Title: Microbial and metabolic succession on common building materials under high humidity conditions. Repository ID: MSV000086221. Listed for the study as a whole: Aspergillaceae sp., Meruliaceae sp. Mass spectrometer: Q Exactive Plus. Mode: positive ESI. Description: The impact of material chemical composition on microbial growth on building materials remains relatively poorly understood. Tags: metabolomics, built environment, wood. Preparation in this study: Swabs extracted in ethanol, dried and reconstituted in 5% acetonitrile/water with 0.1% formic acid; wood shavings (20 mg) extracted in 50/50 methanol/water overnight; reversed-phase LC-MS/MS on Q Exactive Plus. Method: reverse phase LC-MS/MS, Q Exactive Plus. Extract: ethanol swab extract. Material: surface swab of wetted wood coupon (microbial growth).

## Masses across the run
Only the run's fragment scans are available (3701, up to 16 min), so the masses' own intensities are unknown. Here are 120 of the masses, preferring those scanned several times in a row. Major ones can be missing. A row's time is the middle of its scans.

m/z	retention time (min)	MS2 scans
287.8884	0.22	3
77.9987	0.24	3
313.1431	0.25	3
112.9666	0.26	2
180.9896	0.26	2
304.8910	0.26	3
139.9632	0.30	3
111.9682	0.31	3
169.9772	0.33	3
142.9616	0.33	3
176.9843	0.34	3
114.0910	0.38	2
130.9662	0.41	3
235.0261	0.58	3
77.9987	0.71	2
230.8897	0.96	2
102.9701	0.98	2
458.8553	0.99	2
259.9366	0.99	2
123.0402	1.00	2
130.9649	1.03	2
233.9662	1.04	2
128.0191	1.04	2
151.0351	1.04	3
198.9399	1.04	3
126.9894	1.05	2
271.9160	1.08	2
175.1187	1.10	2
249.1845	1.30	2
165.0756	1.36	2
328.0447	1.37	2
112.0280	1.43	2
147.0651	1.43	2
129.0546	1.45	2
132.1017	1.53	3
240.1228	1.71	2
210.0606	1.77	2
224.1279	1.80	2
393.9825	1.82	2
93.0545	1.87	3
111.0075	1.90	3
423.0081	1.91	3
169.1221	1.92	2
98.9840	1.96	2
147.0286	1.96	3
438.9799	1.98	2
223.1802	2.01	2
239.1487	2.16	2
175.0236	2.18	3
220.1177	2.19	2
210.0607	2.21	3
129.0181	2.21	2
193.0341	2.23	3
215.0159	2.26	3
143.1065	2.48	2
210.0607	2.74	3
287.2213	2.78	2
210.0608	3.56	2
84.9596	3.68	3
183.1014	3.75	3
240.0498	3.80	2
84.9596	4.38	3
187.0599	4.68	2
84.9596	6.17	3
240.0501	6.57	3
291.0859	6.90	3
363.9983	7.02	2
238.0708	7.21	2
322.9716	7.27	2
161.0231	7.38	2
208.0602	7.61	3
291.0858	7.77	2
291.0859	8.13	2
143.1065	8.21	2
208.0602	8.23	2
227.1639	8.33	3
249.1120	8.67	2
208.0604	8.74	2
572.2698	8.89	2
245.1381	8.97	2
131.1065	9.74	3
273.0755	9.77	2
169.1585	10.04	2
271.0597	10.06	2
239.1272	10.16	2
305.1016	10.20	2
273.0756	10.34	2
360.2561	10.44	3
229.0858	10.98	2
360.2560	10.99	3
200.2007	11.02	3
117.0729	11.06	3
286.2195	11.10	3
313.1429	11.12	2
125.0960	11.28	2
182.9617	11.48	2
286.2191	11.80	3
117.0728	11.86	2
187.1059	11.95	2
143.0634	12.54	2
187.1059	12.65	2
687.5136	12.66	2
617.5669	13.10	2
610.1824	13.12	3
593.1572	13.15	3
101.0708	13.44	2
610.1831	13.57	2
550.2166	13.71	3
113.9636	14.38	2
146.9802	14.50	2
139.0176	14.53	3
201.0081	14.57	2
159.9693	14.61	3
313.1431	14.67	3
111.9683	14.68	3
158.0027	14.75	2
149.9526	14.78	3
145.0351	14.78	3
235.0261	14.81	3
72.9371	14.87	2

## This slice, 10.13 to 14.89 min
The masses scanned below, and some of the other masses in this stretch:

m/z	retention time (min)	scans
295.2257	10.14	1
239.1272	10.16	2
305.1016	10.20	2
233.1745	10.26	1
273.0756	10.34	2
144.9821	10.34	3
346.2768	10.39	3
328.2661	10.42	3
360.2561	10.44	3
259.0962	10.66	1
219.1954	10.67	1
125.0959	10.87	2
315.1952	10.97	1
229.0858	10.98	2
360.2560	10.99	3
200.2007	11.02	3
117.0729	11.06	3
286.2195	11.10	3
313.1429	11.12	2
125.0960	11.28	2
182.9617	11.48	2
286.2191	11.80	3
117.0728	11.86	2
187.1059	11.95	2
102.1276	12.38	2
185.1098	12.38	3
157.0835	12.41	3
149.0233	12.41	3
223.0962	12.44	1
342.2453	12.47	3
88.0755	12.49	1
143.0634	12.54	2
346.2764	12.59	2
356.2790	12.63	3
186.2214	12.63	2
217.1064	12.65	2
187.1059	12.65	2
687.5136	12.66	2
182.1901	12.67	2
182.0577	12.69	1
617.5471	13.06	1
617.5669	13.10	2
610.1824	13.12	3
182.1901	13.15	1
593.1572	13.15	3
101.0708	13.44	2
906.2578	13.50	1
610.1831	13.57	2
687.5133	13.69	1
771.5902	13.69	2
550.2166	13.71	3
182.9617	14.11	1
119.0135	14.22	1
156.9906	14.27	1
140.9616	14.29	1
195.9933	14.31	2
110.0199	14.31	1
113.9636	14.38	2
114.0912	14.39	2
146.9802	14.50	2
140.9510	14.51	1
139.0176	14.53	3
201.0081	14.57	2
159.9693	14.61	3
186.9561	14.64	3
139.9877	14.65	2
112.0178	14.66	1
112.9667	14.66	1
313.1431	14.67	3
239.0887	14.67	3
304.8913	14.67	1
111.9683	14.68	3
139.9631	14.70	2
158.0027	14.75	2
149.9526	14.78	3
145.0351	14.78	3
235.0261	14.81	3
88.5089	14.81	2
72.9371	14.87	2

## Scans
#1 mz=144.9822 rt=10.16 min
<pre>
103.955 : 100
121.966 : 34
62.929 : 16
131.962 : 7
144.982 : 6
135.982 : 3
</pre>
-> Likely inorganic or metal-containing ion. (p = 0.80)

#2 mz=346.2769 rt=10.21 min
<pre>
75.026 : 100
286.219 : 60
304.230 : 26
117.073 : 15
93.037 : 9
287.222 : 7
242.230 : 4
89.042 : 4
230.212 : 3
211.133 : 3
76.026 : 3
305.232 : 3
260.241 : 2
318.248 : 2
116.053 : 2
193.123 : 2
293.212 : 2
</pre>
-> Best ion formula, uncertain: C19H40NO2S+. This ion alone may not settle the call. (p = 0.71).
Peak assignments:
- m/z 304.230 C16H34NO2S+ (loss of C3H6)
- m/z 286.219 C16H32NOS+ (loss of C3H8O)
- m/z 117.073 C6H13S+
- m/z 93.037 C3H9OS+
- m/z 89.042 C4H9S+
- m/z 75.026 C3H7S+

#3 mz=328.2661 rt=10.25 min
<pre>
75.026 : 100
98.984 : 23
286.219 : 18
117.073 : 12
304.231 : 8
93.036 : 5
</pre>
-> Best ion formula, uncertain: C19H38NOS+. This scan alone may not settle the call. (p = 0.79).
Peak assignments:
- m/z 286.219 C16H32NOS+ (loss of C3H6)
- m/z 117.073 C6H13S+
- m/z 93.036 C3H9OS+
- m/z 75.026 C3H7S+

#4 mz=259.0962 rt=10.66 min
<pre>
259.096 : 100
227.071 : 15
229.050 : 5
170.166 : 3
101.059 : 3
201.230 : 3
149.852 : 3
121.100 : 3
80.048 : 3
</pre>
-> The ion is C15H15O4+. (p = 0.97).
Peak assignments:
- m/z 259.096 precursor
- m/z 229.050 C13H9O4+ (loss of C2H6)
- m/z 227.071 C14H11O3+ (loss of CH4O)
- m/z 101.059 C5H9O2+ (loss of C10H6O2)
Chance of each structure for C15H14O4 [M+H]+:
- 0.12 9-methoxy-8,8-dimethylpyrano[2,3-f]chromen-2-one, COC1=Cc2c(ccc3ccc(=O)oc23)OC1(C)C
- 0.06 Archangin, COC(C)(C)c1cc2c(ccc3ccc(=O)oc32)o1
- 0.05 6-methoxy-8,8-dimethyl-2H,8H-pyrano[3,2-g]chromen-2-one, COC1=CC(C)(C)Oc2cc3oc(=O)ccc3cc21
- 0.77 none of these

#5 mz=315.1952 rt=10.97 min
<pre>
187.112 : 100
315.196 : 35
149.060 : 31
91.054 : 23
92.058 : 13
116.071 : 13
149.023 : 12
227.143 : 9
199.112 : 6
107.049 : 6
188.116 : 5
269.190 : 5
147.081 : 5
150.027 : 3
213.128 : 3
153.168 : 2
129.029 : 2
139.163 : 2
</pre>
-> [M+H]+ of C20H26O3; a weak lead is CC(C)c1ccc2c(c1)C(=O)CC1C(C)(C(=O)O)CCCC21C or something close to it. (p = 0.58).
Peak assignments:
- m/z 315.196 precursor
- m/z 269.190 C19H25O+ (loss of CH2O2)
- m/z 227.143 C16H19O+ (loss of C4H8O2)
- m/z 199.112 C14H15O+ (loss of C6H12O2)
- m/z 187.112 C13H15O+ (loss of C7H12O2)
- m/z 149.060 C9H9O2+ (loss of C11H18O)
- m/z 149.023 C8H5O3+ (loss of C12H22)
- m/z 147.081 C10H11O+ (loss of C10H16O2)
- m/z 107.049 C7H7O+
- m/z 91.054 C7H7+
Chance of each structure for C20H26O3 [M+H]+:
- 0.36 CC(C)c1ccc2c(c1)C(=O)CC1C(C)(C(=O)O)CCCC21C
- 0.12 CC(C)c1ccc2c(c1)C(=O)CC1C(C)(OC=O)CCCC21C
- 0.06 C=CCOc1ccc2c(c1)C1(C)CCCC(C)(C(=O)O)C1CC2
- 0.46 none of these

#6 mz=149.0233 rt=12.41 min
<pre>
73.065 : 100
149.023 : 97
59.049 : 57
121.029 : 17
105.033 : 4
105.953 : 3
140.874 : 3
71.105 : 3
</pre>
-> Best ion formula, uncertain: C8H5O3+. This scan alone may not settle the call. Some main peaks are unassigned, so the spectrum may be mixed.

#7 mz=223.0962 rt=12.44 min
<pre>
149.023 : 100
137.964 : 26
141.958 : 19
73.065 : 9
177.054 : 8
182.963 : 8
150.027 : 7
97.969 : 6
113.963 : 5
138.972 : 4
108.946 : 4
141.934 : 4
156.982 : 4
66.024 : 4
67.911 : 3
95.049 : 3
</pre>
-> Tentatively Diethyl phthalate, CCOC(=O)c1ccccc1C(=O)OCC (C12H14O4, [M+H]+). (p = 0.62).
Peak assignments:
- m/z 177.054 C10H9O3+ (loss of C2H6O)
- m/z 149.023 C8H5O3+ (loss of C4H10O)
- m/z 73.065 C4H9O+ (loss of C8H6O3)
Chance of each structure for C12H14O4 [M+H]+:
- 0.62 Diethyl phthalate, CCOC(=O)c1ccccc1C(=O)OCC
- 0.38 none of these

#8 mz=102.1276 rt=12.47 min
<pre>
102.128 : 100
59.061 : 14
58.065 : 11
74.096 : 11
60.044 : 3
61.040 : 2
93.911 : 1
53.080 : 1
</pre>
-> The ion is C6H16N+. (p = 0.97). Class: Organonitrogen compounds.
Peak assignments:
- m/z 102.128 precursor
- m/z 74.096 C4H12N+ (loss of C2H4)
- m/z 58.065 C3H8N+ (loss of C3H8)

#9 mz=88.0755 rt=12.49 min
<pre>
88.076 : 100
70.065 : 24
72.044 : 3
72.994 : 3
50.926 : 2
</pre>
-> Likely formula C4H9NO ([M+H]+, ion C4H10NO+). This scan alone may not settle the call. (p = 0.90).
Peak assignments:
- m/z 88.076 precursor
- m/z 72.044 C3H6NO+ (loss of CH4)
- m/z 70.065 C4H8N+ (loss of H2O)
Chance of each structure for C4H9NO [M+H]+:
- 0.26 2-(1-Aziridinyl)ethanol, OCCN1CC1
- 0.05 3-aminobut-3-en-2-ol, C=C(N)C(C)O
- 0.04 2-(methylamino)prop-2-en-1-ol, C=C(CO)NC
- 0.65 none of these

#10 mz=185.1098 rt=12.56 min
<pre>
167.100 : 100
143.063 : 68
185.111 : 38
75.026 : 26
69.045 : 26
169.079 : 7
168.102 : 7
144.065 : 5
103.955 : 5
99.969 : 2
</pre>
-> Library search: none. No confident formula. Mass differences fit H2O to 167.100, C3H6 to 143.063. Low-mass fragments fit 69.045 C3H5N2+.

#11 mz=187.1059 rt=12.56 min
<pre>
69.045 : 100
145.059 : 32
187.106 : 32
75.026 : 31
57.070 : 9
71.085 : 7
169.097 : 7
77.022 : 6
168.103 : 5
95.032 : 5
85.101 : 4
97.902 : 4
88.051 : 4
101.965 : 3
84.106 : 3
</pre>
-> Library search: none. No confident formula. Mass differences fit C3H6 to 145.059. Low-mass fragments fit 169.097 C8H13N2O2+, 71.085 C5H11+, 69.045 C3H5N2+, 57.070 C4H9+.

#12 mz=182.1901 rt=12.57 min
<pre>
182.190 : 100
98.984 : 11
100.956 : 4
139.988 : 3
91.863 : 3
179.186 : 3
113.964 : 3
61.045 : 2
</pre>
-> Best ion formula, uncertain: C12H24N+.

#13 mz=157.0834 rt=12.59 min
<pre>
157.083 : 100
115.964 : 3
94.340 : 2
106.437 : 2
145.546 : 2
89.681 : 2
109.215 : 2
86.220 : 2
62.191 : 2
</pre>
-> Best ion formula, uncertain: C6H14NaO3+. This ion alone may not settle the call.

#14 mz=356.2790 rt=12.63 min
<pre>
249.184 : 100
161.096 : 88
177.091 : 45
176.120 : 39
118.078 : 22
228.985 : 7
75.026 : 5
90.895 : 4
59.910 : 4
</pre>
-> Best ion formula, uncertain: C20H38NO4+. (p = 0.78).
Peak assignments:
- m/z 177.091 C11H13O2+
- m/z 176.120 C12H16O+•
- m/z 161.096 C11H13O+
- m/z 118.078 C9H10+•

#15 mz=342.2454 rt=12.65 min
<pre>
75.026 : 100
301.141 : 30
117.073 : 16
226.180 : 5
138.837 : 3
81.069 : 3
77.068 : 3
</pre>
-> Best ion formula, uncertain: C19H36NO2S+. This ion alone may not settle the call. (p = 0.58).
Peak assignments:
- m/z 226.180 C13H24NO2+ (loss of C6H12S)
- m/z 117.073 C6H13S+
- m/z 75.026 C3H7S+

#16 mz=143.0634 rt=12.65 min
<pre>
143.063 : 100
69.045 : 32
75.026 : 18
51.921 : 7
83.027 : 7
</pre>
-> Likely formula C6H10N2S ([M+H]+, ion C6H11N2S+). (p = 0.90).
Peak assignments:
- m/z 143.063 precursor
- m/z 75.026 C3H7S+ (loss of C3H4N2)
- m/z 69.045 C3H5N2+ (loss of C3H6S)
Chance of each structure for C6H10N2S [M+H]+:
- 0.48 3-imidazol-1-ylpropane-1-thiol, SCCCn1ccnc1
- 0.03 1-imidazol-1-ylpropane-2-thiol, CC(S)Cn1ccnc1
- 0.49 none of these

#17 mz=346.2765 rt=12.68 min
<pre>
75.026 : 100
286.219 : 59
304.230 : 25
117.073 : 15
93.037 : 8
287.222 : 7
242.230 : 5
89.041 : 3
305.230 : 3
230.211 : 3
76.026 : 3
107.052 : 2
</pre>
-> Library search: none. Ranked ion formulas (unconfirmed): C19H40NO2S+, score 0.15. Mass differences fit C3H6 to 304.230.

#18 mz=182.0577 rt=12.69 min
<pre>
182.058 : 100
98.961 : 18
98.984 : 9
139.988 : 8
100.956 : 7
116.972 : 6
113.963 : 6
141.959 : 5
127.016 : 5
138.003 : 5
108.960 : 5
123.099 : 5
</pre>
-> Likely inorganic or metal-containing ion. (p = 0.80)

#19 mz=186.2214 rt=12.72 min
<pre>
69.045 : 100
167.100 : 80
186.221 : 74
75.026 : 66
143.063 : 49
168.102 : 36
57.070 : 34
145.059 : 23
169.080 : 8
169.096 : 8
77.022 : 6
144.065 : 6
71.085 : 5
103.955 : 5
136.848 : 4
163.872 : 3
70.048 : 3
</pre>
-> Best ion formula, uncertain: C12H28N+. This scan alone may not settle the call. Some main peaks are unassigned, so the spectrum may be mixed.

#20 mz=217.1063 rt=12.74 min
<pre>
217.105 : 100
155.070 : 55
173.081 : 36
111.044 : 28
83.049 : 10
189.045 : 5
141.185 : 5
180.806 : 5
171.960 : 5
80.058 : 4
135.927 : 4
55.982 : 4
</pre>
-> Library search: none. No confident formula. Low-mass fragments fit 155.070 C8H11O3+, 111.044 C6H7O2+, 83.049 C5H7O+.

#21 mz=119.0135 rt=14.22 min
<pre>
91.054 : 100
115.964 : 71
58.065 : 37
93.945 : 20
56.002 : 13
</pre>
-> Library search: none. No confident formula.

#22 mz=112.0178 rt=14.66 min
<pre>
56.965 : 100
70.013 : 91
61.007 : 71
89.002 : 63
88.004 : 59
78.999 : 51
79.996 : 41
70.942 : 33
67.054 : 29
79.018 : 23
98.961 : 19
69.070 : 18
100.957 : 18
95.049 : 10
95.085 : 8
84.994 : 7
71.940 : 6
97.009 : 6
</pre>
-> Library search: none. No confident formula.

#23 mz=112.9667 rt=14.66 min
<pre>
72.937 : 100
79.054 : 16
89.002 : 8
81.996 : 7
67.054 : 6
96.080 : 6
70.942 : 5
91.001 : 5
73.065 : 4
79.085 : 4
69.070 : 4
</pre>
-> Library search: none. No confident formula.

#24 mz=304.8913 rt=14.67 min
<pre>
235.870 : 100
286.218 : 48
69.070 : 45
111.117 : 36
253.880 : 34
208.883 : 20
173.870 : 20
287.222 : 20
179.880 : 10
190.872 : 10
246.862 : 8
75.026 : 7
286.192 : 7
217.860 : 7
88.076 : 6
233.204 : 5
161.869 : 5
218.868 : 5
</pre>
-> Likely inorganic or metal-containing ion. (p = 0.80)

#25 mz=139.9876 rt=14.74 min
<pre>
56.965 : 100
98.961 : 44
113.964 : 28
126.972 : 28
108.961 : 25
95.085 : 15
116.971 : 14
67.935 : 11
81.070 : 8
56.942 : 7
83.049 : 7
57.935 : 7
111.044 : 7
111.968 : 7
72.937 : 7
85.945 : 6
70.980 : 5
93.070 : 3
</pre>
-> Likely inorganic or metal-containing ion. (p = 0.80)

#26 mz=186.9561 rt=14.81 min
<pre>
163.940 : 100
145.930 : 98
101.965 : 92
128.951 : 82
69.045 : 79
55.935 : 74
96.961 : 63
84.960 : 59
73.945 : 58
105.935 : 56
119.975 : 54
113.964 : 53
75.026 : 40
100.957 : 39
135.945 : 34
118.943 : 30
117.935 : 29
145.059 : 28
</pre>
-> Likely inorganic or metal-containing ion. (p = 0.80)

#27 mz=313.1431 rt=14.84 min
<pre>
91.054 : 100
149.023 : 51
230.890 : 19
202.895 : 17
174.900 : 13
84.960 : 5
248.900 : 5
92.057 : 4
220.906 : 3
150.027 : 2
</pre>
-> [M+H]+ of C19H20O4; a weak lead is Benzyl butyl phthalate, CCCCOC(=O)c1ccccc1C(=O)OCc1ccccc1 or something close to it. (p = 0.54).
Peak assignments:
- m/z 149.023 C8H5O3+ (loss of C11H16O)
- m/z 91.054 C7H7+

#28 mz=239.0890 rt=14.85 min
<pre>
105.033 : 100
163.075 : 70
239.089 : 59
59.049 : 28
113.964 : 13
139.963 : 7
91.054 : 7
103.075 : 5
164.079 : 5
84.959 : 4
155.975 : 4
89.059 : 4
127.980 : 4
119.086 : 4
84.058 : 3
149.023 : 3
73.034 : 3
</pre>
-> Tentatively Lactone G (AA-DEG), O=C1CCCCC(=O)OCCOCCO1 (C10H16O5, [M+Na]+). This ion alone may not settle the call. (p = 0.58).
Peak assignments:
- m/z 239.089 precursor
- m/z 163.075 C10H11O2+
- m/z 105.033 C7H5O+
- m/z 103.075 C5H11O2+ (loss of C5H5NaO3)
- m/z 91.054 C7H7+
- m/z 89.059 C4H9O2+ (loss of C6H7NaO3)
- m/z 59.049 C3H7O+ (loss of C7H9NaO4)

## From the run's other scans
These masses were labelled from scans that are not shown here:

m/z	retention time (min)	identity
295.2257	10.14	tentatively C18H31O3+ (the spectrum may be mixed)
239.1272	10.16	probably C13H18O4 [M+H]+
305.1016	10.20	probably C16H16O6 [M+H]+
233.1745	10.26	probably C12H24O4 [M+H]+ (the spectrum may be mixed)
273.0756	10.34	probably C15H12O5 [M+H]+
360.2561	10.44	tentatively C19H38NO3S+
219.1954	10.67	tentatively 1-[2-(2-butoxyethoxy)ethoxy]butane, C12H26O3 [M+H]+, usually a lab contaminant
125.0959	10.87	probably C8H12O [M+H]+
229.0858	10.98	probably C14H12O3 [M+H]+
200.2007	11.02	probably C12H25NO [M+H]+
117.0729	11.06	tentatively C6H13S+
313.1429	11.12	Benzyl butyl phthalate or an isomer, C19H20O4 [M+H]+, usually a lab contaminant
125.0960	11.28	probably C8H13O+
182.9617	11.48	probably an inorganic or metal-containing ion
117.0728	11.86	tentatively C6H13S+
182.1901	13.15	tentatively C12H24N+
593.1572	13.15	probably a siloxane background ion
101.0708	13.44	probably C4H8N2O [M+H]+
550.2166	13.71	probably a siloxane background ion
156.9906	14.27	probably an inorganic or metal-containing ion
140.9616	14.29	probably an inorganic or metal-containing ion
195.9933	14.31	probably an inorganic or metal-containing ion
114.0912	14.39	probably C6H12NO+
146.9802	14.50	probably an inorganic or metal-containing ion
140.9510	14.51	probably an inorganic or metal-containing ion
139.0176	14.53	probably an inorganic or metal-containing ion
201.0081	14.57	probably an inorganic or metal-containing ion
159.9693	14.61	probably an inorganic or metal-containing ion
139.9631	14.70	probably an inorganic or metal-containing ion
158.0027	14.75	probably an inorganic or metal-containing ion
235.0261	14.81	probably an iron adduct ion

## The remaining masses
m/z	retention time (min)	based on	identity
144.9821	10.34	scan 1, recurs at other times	probably an inorganic or metal-containing ion (perhaps background, or a peak's tail)
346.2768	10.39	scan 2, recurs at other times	tentatively C19H40NO2S+ (perhaps background, or a peak's tail)
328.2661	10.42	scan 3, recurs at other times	tentatively C19H38NOS+ (perhaps background, or a peak's tail)
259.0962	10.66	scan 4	C15H15O4+
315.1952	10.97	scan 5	tentatively CC(C)c1ccc2c(c1)C(=O)CC1C(C)(C(=O)O)CCCC21C or an isomer, C20H26O3 [M+H]+
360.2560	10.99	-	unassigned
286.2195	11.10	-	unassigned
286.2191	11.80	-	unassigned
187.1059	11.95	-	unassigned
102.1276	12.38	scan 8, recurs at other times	C6H16N+ (perhaps background, or a peak's tail)
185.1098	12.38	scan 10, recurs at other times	unassigned (perhaps background, or a peak's tail)
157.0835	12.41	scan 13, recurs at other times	tentatively C6H14NaO3+ (perhaps background, or a peak's tail)
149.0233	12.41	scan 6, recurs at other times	tentatively C8H5O3+ (the spectrum may be mixed) (perhaps background, or a peak's tail)
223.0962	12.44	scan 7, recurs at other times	tentatively Diethyl phthalate, C12H14O4 [M+H]+, usually a lab contaminant (perhaps background, or a peak's tail)
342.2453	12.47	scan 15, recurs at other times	tentatively C19H36NO2S+ (perhaps background, or a peak's tail)
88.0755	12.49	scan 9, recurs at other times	probably C4H9NO [M+H]+ (perhaps background, or a peak's tail)
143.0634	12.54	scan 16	probably C6H10N2S [M+H]+
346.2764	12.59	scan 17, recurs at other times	unassigned (perhaps background, or a peak's tail)
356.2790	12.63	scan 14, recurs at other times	tentatively C20H38NO4+ (perhaps background, or a peak's tail)
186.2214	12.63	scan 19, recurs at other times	tentatively C12H28N+ (the spectrum may be mixed) (perhaps background, or a peak's tail)
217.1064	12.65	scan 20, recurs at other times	unassigned (perhaps background, or a peak's tail)
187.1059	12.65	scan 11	unassigned
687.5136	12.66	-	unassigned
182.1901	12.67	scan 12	tentatively C12H24N+
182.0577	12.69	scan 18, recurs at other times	probably an inorganic or metal-containing ion (perhaps background, or a peak's tail)
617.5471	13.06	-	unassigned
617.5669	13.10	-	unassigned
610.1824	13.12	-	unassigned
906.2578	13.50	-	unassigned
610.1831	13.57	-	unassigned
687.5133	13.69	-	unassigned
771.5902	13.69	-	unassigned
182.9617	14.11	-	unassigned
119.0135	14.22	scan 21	unassigned
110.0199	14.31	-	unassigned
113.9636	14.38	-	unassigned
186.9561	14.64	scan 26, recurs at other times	probably an inorganic or metal-containing ion (perhaps background, or a peak's tail)
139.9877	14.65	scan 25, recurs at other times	probably an inorganic or metal-containing ion (perhaps background, or a peak's tail)
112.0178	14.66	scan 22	unassigned
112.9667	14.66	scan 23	unassigned
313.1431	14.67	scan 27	tentatively Benzyl butyl phthalate or an isomer, C19H20O4 [M+H]+, usually a lab contaminant
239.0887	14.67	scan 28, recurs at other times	tentatively Lactone G (AA-DEG), C10H16O5 [M+Na]+, usually a lab contaminant (perhaps background, or a peak's tail)
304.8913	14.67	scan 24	probably an inorganic or metal-containing ion
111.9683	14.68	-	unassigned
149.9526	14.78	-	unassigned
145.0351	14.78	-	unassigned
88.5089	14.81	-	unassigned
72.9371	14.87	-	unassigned